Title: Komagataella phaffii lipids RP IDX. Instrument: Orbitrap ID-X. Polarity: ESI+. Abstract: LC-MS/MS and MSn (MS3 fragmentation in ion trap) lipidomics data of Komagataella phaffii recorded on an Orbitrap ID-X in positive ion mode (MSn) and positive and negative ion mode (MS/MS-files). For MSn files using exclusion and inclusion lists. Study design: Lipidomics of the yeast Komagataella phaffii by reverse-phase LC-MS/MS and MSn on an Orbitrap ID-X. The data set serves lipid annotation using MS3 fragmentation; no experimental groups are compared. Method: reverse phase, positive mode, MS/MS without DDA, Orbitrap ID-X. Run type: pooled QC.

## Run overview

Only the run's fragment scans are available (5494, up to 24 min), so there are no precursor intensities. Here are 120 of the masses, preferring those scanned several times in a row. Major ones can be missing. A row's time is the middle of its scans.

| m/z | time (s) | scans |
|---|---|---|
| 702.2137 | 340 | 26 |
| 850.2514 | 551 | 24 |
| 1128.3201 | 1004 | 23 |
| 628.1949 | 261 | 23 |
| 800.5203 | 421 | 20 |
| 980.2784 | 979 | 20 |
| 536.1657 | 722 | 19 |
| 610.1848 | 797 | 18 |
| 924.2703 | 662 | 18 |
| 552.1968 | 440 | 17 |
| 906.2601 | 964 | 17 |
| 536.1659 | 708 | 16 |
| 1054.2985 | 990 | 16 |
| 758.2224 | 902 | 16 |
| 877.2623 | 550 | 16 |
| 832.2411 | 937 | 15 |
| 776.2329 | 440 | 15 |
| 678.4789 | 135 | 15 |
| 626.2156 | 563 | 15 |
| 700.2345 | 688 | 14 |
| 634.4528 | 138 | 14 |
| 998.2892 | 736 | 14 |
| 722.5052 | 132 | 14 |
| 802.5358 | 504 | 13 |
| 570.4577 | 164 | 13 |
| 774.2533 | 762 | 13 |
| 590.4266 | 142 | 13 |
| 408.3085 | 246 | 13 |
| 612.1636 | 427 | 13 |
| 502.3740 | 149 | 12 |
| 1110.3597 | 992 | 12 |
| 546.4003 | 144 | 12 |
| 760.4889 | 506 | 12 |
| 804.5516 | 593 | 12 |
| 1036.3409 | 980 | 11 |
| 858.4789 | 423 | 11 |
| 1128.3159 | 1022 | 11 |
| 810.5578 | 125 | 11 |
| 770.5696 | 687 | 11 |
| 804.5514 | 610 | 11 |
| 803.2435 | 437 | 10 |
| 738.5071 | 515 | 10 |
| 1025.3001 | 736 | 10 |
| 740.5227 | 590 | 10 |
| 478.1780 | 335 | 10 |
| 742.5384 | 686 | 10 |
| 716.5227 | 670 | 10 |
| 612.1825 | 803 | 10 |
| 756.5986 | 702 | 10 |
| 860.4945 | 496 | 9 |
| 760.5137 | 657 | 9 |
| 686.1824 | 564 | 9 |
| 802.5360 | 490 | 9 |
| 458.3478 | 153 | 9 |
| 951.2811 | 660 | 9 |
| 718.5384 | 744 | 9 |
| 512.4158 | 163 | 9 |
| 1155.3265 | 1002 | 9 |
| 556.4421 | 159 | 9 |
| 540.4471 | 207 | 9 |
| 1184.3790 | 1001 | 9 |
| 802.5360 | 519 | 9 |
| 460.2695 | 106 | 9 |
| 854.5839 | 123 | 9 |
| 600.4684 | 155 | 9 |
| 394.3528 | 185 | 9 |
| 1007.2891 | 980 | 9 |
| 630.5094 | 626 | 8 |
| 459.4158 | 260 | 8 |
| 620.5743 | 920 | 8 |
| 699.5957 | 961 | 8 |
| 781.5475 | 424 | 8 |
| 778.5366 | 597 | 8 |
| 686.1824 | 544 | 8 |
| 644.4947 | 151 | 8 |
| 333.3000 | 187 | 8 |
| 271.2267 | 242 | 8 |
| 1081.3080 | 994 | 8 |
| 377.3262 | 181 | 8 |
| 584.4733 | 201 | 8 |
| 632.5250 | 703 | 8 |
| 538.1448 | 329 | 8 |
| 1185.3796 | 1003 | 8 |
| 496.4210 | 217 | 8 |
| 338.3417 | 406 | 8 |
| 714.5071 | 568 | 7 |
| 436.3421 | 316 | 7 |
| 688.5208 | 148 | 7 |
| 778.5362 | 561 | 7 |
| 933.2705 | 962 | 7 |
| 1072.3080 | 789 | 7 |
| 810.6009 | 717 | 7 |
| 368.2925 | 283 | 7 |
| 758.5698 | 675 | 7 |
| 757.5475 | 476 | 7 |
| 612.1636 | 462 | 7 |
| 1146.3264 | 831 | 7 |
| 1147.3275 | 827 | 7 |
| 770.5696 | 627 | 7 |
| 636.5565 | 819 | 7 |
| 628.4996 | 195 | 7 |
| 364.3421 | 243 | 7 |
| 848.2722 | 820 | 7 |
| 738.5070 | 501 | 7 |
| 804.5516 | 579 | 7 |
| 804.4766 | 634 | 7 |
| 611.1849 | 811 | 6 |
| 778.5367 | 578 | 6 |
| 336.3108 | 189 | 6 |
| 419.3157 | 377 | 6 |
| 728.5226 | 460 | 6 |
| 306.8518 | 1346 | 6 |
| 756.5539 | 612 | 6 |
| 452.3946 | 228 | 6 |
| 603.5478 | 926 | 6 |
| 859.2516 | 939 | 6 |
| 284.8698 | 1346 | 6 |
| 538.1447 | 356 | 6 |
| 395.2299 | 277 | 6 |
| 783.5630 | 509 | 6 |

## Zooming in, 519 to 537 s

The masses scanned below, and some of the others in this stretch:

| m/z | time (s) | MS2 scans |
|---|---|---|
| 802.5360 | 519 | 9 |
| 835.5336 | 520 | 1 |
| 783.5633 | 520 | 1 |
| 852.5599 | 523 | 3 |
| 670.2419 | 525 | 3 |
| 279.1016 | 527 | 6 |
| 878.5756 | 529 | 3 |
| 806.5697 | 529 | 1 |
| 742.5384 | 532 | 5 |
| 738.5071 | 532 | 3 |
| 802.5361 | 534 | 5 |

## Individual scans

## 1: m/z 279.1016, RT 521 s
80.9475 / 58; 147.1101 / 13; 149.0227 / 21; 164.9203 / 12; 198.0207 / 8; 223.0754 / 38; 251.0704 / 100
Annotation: Best ion formula, uncertain: C18H15O3+. Confidence 0.67.
Annotated peaks: 251.0704 C16H11O3+ (C2H4 lost); 223.0754 C15H11O2+ (C3H4O lost); 149.0227 C8H5O3+

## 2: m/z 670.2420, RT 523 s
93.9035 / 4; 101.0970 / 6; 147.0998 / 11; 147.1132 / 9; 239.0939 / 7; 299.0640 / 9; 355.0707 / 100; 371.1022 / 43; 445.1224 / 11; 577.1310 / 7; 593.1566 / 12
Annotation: Likely siloxane background ion. Confidence 0.95.

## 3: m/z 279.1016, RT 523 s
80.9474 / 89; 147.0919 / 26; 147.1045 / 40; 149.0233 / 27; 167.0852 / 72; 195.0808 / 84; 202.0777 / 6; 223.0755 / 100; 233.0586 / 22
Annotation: Ion formula C18H15O3+; adduct and structure open. Confidence 0.99.
Candidates for C18H14O3 [M+H]+, with the chance of each: 2-ethoxy-3-phenylnaphthalene-1,4-dione, CCOC1=C(c2ccccc2)C(=O)c2ccccc2C1=O 0.24; other 0.76
Annotated peaks: 233.0586 C16H9O2+ (C2H6O lost); 223.0755 C15H11O2+ (C3H4O lost); 195.0808 C14H11O+ (C4H4O2 lost); 167.0852 C13H11+; 149.0233 C8H5O3+

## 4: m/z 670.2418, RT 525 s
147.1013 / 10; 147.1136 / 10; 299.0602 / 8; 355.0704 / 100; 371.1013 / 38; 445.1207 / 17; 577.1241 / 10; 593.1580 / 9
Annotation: Likely siloxane background ion. Confidence 0.95.

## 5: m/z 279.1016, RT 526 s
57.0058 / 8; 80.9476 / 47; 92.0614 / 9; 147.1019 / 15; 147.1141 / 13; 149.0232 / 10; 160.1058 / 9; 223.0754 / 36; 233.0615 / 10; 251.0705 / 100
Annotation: Best ion formula, uncertain: C18H15O3+. Confidence 0.67.
Annotated peaks: 251.0705 C16H11O3+ (C2H4 lost); 223.0754 C15H11O2+ (C3H4O lost); 149.0232 C8H5O3+

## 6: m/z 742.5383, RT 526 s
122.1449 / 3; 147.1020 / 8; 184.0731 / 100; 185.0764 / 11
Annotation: Ion formula C41H77NO8P+; adduct and structure open. Confidence 0.97. Class: Glycerophospholipids.
Annotated peaks: 184.0731 C5H15NO4P+; 147.1020 C7H15O3+

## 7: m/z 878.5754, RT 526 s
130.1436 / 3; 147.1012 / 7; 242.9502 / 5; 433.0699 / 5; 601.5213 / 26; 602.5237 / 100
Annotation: Best ion formula, uncertain: C45H85NO13P+. This scan alone may not settle the call.

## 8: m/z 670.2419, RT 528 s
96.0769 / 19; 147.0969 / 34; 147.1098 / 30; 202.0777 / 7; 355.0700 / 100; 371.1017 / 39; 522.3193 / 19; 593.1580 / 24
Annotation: Likely siloxane background ion. Confidence 0.95.

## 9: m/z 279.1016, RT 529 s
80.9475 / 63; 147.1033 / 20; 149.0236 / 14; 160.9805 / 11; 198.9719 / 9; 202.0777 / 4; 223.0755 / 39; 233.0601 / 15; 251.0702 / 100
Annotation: Best ion formula, uncertain: C18H15O3+. Confidence 0.67.
Annotated peaks: 251.0702 C16H11O3+ (C2H4 lost); 233.0601 C16H9O2+ (C2H6O lost); 223.0755 C15H11O2+ (C3H4O lost); 149.0236 C8H5O3+

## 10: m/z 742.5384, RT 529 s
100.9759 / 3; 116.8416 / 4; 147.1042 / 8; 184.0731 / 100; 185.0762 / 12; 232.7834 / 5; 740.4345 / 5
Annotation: Best ion formula, uncertain: C41H77NO8P+. Confidence 0.82. Class: Glycerophospholipids.
Annotated peaks: 184.0731 C5H15NO4P+

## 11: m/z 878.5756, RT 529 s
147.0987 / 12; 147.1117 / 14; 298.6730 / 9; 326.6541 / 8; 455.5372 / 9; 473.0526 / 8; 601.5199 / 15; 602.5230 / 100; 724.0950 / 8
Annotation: Best ion formula, uncertain: C45H85NO13P+. This scan alone may not settle the call.

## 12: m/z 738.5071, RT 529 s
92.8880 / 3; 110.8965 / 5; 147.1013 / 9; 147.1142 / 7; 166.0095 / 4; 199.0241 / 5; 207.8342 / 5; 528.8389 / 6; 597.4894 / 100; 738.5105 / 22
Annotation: Lipid: PE 36:5 (C41H72NO8P, [M+H]+).
Annotated peaks: 738.5105 C41H73NO8P+ precursor; 147.1013 C7H15O3+

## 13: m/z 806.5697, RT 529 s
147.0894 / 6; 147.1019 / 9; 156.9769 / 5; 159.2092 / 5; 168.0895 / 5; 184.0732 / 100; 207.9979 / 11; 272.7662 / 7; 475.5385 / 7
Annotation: Fragments are those of a phosphatidylcholine. Mass fits PC 38:6, C46H80NO8P, as [M+H]+.
Annotated peaks: 184.0732 C5H15NO4P+; 147.1019 C7H15O3+

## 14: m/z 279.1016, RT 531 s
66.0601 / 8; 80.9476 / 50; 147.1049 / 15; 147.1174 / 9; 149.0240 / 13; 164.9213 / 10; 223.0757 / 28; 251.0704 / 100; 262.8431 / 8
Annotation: Ion formula C18H15O3+; adduct and structure open. This scan alone may not settle the call. Confidence 0.97.
Candidates for C18H14O3 [M+H]+, with the chance of each: 2-ethoxy-3-phenylnaphthalene-1,4-dione, CCOC1=C(c2ccccc2)C(=O)c2ccccc2C1=O 0.22; other 0.78
Annotated peaks: 251.0704 C16H11O3+ (C2H4 lost); 223.0757 C15H11O2+ (C3H4O lost); 149.0240 C8H5O3+

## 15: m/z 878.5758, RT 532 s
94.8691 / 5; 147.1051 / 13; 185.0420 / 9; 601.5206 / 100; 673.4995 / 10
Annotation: Best ion formula, uncertain: C45H85NO13P+. Confidence 0.74.
Annotated peaks: 673.4995 C34H74O10P+; 601.5206 C42H67NO+•

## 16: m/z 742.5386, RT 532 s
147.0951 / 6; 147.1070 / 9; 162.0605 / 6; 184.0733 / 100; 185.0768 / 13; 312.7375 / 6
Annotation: Best ion formula, uncertain: C41H77NO8P+. Confidence 0.82. Class: Glycerophospholipids.
Annotated peaks: 184.0733 C5H15NO4P+

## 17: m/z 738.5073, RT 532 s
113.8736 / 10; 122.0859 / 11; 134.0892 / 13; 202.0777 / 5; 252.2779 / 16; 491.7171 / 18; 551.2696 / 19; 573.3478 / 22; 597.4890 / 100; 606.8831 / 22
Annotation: Fragments are those of a phosphatidylethanolamine. Mass fits PE 36:5, C41H72NO8P, as [M+H]+. Only the total of carbons and double bonds is known.

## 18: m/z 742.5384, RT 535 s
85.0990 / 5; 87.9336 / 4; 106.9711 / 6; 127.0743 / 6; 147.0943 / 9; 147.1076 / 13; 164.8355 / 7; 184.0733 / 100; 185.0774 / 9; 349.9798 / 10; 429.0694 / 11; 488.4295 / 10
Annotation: Best ion formula, uncertain: C41H77NO8P+. Confidence 0.85. Class: Glycerophospholipids.
Annotated peaks: 488.4295 C28H58NO5+; 184.0733 C5H15NO4P+; 127.0743 C7H11O2+

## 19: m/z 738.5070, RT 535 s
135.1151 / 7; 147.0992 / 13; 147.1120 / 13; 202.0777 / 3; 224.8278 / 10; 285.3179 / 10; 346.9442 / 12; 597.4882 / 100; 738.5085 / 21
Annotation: PE 36:5, C41H72NO8P, [M+H]+; phosphatidylethanolamine by its class-specific fragments.
Annotated peaks: 738.5085 C41H73NO8P+ precursor; 597.4882 C39H65O4+

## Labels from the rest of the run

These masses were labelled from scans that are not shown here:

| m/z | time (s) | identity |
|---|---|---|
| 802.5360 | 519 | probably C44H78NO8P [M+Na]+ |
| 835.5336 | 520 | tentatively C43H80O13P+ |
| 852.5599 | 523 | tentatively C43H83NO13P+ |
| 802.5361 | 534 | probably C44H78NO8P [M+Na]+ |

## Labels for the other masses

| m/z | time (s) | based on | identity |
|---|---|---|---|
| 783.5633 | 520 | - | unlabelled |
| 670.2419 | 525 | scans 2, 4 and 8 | probably a siloxane background ion |
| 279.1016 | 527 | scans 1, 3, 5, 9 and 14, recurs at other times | tentatively C18H15O3+ (perhaps background, or a peak's tail) |
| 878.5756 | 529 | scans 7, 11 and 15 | tentatively C45H85NO13P+ |
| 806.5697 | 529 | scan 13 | PC 38:6, C46H80NO8P [M+H]+ |
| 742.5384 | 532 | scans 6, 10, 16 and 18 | C41H77NO8P+ |
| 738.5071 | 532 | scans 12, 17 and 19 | PE 36:5, C41H72NO8P [M+H]+ |